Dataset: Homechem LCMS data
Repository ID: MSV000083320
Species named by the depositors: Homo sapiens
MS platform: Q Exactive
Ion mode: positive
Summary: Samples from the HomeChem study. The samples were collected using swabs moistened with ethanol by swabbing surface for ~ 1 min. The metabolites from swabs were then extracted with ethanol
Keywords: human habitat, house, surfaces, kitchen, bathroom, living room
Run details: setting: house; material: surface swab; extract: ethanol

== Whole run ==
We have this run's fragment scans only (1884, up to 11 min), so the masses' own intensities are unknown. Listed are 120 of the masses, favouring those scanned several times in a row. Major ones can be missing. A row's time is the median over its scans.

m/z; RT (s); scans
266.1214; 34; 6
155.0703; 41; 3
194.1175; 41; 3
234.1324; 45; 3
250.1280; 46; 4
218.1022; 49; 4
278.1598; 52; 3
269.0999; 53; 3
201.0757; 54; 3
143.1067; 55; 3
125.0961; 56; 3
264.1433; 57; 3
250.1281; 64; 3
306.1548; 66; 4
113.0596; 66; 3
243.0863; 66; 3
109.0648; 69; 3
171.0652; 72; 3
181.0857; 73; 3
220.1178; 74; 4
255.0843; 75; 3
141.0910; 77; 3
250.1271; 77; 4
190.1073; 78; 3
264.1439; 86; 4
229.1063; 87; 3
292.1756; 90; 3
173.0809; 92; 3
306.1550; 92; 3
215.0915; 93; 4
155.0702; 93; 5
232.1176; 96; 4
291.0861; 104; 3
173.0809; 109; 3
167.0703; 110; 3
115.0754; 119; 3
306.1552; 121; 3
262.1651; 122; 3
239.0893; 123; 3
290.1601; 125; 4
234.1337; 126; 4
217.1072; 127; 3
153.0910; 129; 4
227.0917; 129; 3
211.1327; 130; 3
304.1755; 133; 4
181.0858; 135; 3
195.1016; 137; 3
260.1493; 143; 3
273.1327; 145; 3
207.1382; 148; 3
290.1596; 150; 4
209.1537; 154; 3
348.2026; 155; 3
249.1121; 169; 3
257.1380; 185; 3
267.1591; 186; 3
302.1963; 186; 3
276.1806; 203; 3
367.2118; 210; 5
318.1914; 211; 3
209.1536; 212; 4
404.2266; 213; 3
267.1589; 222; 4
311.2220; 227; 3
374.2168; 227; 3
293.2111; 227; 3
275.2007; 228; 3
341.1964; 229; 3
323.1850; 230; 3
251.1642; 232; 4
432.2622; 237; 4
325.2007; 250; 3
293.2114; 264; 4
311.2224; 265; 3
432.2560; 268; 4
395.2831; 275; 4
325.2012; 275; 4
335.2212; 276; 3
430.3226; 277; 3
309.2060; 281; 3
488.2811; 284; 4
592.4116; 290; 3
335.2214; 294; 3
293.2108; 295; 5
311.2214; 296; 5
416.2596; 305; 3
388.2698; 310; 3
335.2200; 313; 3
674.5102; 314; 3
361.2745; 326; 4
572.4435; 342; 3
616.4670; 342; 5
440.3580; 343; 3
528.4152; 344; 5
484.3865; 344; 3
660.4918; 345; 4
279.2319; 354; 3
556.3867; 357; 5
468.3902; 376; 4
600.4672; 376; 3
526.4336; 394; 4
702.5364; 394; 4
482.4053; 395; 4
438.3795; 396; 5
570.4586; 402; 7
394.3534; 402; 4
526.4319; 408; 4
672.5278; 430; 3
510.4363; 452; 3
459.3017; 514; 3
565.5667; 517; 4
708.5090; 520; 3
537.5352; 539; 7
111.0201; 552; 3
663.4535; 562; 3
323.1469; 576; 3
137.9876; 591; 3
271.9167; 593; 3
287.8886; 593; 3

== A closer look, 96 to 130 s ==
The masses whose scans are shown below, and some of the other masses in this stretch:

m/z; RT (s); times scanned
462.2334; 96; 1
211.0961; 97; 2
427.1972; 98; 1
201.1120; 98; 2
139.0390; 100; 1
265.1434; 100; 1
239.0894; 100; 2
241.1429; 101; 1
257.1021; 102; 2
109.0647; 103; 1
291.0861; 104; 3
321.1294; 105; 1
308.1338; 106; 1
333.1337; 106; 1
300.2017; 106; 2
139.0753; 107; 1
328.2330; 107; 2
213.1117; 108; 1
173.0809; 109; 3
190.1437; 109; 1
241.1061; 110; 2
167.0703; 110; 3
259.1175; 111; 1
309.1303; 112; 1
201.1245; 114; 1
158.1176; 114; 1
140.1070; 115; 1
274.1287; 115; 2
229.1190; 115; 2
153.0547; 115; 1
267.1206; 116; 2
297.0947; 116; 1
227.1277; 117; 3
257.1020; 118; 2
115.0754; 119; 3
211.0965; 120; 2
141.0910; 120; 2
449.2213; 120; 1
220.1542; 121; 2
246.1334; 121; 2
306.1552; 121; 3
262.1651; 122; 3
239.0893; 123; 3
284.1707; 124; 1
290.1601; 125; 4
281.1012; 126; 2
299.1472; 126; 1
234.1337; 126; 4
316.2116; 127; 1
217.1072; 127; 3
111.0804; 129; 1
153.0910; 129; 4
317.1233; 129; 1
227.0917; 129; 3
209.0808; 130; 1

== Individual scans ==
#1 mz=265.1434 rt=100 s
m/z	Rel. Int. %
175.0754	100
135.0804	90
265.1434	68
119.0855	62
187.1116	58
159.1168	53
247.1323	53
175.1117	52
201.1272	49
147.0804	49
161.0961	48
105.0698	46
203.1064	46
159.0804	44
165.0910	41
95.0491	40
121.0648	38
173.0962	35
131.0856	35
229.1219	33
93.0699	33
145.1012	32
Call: Precursor ion composition C15H21O4+; no structure assigned.

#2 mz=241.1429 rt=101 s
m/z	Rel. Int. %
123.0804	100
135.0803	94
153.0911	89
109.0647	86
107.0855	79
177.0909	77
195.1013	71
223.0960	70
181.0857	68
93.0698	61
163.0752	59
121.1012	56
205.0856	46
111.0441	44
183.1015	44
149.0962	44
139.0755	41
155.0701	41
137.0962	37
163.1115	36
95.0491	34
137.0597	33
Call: Ion C13H21O4+, likely [M+H]+ of C13H20O4; structure open. Estimated probability 0.92.

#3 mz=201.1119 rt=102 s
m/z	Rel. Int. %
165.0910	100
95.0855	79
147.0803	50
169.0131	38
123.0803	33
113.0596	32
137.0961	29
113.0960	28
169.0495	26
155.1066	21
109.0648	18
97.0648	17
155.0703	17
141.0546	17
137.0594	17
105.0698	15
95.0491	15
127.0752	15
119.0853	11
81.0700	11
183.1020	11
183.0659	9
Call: Composition C10H17O4+; not identified further. Estimated probability 0.99.

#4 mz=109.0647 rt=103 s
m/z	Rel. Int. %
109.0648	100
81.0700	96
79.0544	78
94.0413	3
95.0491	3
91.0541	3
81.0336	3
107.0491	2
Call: Composition C7H9O+; not identified further. Estimated probability 1.00.

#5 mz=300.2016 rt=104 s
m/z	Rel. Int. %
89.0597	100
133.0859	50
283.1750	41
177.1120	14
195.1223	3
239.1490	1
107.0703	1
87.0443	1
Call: C12H26O7, seen as [M+NH4]+; assigned to Hexaethylene glycol, OCCOCCOCCOCCOCCOCCO. Estimated probability 0.95. Likely class: Organooxygen compounds.
Possible structures for C12H26O7 [M+NH4]+ (probability): Hexaethylene glycol, OCCOCCOCCOCCOCCOCCO (95%); something else (5%)

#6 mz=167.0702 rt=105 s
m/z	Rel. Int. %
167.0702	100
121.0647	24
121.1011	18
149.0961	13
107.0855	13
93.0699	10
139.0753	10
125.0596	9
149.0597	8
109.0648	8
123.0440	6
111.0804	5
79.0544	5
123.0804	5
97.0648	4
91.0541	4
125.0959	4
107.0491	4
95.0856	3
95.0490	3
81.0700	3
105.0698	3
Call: Composition C9H11O3+; not identified further. Estimated probability 1.00.

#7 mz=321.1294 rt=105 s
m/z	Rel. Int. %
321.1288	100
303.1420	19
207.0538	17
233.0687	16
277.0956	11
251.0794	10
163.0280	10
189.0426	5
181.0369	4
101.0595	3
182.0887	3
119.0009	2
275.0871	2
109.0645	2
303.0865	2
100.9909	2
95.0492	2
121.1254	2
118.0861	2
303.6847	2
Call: Neutral losses: C2H6O to 275.0871. Small ions: 118.0861 C5H12NO2+, 109.0645 C7H9O+, 101.0595 C5H9O2+, 95.0492 C6H7O+.

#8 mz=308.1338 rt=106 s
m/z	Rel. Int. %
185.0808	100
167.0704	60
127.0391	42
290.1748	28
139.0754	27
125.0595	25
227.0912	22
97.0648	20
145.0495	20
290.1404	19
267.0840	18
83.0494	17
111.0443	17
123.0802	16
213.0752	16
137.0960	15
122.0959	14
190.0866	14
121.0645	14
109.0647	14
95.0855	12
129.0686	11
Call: Ion formula probably C12H22NO8+. Estimated probability 0.85.

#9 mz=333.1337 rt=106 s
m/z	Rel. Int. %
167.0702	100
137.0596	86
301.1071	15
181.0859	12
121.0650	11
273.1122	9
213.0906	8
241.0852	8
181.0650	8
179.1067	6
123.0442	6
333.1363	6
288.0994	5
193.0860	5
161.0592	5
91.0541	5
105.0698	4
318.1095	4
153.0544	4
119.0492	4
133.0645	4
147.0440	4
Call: Composition C18H21O6+; not identified further. Estimated probability 1.00.

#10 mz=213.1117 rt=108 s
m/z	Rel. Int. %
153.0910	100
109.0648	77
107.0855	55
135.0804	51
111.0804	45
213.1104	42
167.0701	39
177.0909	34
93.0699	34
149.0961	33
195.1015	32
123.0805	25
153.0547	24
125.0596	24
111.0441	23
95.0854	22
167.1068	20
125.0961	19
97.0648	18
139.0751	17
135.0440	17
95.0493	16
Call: Composition C11H17O4+; not identified further. Another ion of the same compound would help confirm this. Estimated probability 0.98.

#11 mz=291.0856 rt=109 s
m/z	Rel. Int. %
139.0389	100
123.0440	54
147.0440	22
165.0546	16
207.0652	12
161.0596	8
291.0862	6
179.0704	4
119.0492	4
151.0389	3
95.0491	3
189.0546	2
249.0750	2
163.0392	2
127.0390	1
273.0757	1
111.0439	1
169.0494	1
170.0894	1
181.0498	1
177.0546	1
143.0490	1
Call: Level 2: epicatechin | C15H14O6 | [M+H]+ | c1c(O)cc(O)c2c1OC(c1ccc(O)c(O)c1)C(O)C2 The spectrum does not separate it from 3`,4,4`,5,7-Pentahydroxyflavan (Oc1cc(O)c2c(c1)OC(c1ccc(O)c(O)c1)CC2O).

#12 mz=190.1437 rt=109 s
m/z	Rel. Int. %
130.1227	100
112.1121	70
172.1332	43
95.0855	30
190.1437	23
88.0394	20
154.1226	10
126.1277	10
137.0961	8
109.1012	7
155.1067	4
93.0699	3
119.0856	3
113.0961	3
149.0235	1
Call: Ion C9H20NO3+, likely [M+H]+ of C9H19NO3; structure open. Estimated probability 0.99.
Possible structures for C9H19NO3 [M+H]+ (probability): CCCCCC(O)C(N)CC(=O)O (in silico) (19%); CCCCC(O)CC(N)CC(=O)O (in silico) (3%); something else (78%)

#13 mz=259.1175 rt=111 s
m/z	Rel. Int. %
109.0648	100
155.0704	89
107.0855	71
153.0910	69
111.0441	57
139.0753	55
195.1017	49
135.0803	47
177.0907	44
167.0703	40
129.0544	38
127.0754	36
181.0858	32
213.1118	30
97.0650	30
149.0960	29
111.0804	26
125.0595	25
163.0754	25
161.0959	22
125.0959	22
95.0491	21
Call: Ion C12H19O6+, likely [M+H]+ of C12H18O6; structure open. Estimated probability 0.84.

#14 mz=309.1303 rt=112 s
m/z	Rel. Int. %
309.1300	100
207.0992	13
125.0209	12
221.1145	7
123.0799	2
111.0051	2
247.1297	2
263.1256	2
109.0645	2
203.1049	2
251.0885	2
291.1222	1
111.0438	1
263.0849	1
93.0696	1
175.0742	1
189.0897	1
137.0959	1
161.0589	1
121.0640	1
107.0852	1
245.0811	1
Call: Neutral losses: CH2O2 to 263.1256. Ion formula probably C14H22NaO6+. Estimated probability 0.57.

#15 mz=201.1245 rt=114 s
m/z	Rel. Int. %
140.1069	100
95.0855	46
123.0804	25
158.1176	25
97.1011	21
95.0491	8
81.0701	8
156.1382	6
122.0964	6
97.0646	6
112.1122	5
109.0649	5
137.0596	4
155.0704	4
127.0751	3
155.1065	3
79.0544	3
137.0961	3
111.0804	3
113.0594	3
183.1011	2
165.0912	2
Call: Composition C9H17N2O3+; not identified further. Estimated probability 1.00.

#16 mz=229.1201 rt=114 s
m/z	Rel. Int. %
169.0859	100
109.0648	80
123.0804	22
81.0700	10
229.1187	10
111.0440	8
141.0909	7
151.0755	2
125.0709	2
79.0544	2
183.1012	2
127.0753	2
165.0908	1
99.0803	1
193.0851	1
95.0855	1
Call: Ion formula probably C13H18NaO2+. Another ion of the same compound would help confirm this. Estimated probability 0.90.

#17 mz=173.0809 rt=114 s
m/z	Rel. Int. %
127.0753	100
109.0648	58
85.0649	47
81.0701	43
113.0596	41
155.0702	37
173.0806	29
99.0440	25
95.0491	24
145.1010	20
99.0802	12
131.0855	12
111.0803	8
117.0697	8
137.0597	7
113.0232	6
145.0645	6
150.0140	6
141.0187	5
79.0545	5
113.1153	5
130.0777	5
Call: Composition C8H13O4+; not identified further. Estimated probability 1.00.

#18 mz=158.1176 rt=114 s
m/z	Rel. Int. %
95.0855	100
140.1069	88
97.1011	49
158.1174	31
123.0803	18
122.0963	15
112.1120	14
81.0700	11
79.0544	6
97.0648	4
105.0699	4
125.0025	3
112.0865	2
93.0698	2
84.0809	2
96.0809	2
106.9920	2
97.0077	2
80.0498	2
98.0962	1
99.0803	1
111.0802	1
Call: Level 3: related to the [M+H]+ ion of Aminocaproic acid, NCCCCCC(=O)O, with +C2H2 (+26.0157 Da). 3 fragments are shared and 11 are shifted. Formula C8H15NO2, [M+H]+. The link is tentative.

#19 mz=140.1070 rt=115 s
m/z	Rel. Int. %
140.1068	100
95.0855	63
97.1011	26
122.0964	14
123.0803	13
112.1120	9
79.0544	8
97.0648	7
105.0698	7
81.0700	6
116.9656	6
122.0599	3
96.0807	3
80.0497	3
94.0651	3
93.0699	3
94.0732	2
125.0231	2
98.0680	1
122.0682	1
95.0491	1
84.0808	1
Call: Comes out with scan 18, and the two masses fit one molecule, C8H15NO2, as [M+H]+ there and [M+H-H2O]+ here. So this ion is probably C8H14NO+.

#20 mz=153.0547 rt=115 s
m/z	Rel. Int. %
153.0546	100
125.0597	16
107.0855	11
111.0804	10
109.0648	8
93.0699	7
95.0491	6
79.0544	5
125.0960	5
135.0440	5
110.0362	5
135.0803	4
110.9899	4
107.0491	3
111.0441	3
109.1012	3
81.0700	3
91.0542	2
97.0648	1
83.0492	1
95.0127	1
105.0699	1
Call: Neutral losses: H2O to 135.0440, CO to 125.0597, CO2 to 109.0648, C2H2O3 to 79.0544. Ion C8H9O3+, likely [M+H]+ of C8H8O3; structure open. Estimated probability 0.78.
Possible structures for C8H8O3 [M+H]+ (probability): Vanillin, COc1cc(C=O)ccc1O (9%); 2-Hydroxy-5-methoxybenzaldehyde, COc1ccc(O)c(C=O)c1 (8%); Ortho-Vanillin, COc1cccc(C=O)c1O (5%); 2-hydroxy-4-methoxybenzaldehyde, COc1ccc(C=O)c(O)c1 (4%); something else (74%)

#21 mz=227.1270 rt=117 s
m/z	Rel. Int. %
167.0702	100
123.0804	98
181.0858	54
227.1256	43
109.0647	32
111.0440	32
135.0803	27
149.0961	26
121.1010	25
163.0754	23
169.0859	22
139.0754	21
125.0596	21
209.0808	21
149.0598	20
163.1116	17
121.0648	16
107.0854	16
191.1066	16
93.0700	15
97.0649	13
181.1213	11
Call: Ion C12H19O4+, likely [M+H]+ of C12H18O4; structure open. Estimated probability 0.92.

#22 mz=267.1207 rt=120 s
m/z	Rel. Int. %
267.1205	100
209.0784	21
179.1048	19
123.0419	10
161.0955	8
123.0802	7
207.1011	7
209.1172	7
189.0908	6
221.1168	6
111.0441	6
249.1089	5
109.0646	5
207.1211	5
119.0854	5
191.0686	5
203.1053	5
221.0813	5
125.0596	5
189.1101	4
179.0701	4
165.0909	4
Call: Neutral losses: H2O to 249.1089, CH2O2 + H2O to 203.1053. Ion formula probably C12H20NaO5+. Estimated probability 0.59.

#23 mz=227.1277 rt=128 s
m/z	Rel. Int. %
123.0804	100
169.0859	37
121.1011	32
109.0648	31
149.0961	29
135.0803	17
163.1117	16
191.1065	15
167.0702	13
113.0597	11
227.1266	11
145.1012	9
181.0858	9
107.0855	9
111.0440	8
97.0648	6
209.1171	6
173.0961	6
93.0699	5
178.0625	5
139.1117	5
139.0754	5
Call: Composition C12H19O4+; not identified further. Estimated probability 1.00.

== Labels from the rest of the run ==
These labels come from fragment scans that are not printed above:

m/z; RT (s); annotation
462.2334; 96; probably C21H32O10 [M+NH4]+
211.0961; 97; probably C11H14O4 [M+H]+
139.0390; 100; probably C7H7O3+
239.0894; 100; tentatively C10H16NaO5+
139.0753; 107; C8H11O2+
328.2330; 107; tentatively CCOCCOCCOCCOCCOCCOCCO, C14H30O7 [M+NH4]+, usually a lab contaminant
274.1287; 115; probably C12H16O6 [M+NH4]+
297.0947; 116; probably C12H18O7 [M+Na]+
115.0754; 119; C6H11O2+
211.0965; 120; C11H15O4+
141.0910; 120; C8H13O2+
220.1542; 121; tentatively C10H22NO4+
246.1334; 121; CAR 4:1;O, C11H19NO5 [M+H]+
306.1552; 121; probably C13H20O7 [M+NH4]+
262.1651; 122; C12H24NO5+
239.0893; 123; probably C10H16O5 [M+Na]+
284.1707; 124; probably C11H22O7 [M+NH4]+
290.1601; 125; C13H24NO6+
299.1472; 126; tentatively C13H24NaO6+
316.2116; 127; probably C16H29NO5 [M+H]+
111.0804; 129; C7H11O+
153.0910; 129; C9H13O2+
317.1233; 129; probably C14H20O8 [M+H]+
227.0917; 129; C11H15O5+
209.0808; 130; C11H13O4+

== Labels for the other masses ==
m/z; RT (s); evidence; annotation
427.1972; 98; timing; probably [M+H-H2O]+ of the molecule that gives 462.2334 (C21H32O10)
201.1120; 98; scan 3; C10H17O4+
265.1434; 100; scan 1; C15H21O4+
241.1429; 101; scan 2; probably C13H20O4 [M+H]+
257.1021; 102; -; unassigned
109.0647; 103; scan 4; C7H9O+
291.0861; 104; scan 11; putatively epicatechin or an isomer, C15H14O6 [M+H]+
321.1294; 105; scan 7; unassigned
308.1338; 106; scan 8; tentatively C12H22NO8+
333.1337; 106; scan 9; C18H21O6+
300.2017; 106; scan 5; Hexaethylene glycol, C12H26O7 [M+NH4]+, usually a lab contaminant
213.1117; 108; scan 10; probably C11H17O4+
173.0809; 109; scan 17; C8H13O4+
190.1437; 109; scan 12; probably C9H19NO3 [M+H]+
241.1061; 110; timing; probably [M+H-H2O]+ of the molecule that gives 259.1175 (C12H18O6)
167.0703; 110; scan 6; C9H11O3+
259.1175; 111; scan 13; probably C12H18O6 [M+H]+
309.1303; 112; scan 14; tentatively C14H22NaO6+
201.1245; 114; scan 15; C9H17N2O3+
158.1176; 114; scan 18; probably C8H15NO2 [M+H]+
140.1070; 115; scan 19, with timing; probably [M+H-H2O]+ of the molecule that gives 158.1176 (C8H15NO2)
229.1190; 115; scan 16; tentatively C13H18NaO2+
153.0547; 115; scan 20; probably C8H8O3 [M+H]+
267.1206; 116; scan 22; tentatively C12H20NaO5+
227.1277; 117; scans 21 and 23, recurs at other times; probably C12H18O4 [M+H]+ (perhaps background, or a peak's tail)
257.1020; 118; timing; probably [M+H]+ of the molecule that gives 274.1287 (C12H16O6)
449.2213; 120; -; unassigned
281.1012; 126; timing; probably [M+H-2H2O]+ of the molecule that gives 317.1233 (C14H20O8)
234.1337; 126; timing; probably [M+NH4]+ of the molecule that gives 239.0893 (C10H16O5)
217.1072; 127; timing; probably [M+H]+ of the molecule that gives 239.0893 (C10H16O5)

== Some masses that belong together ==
- At 96 s, 2 masses probably come from one molecule, C21H32O10: 462.2334 [M+NH4]+ and 427.1972 [M+H-H2O]+.
- At 111 s, 2 masses probably come from one molecule, C12H18O6: 259.1175 [M+H]+ and 241.1061 [M+H-H2O]+.
- At 114 s, 2 masses probably come from one molecule, C8H15NO2: 158.1176 [M+H]+ and 140.1070 [M+H-H2O]+.
- At 115 s, 2 masses probably come from one molecule, C12H16O6: 274.1287 [M+NH4]+ and 257.1020 [M+H]+.
- At 123 s, 3 masses probably come from one molecule, C10H16O5: 239.0893 [M+Na]+, 217.1072 [M+H]+ and 234.1337 [M+NH4]+.
- At 129 s, 2 masses probably come from one molecule, C14H20O8: 317.1233 [M+H]+ and 281.1012 [M+H-2H2O]+.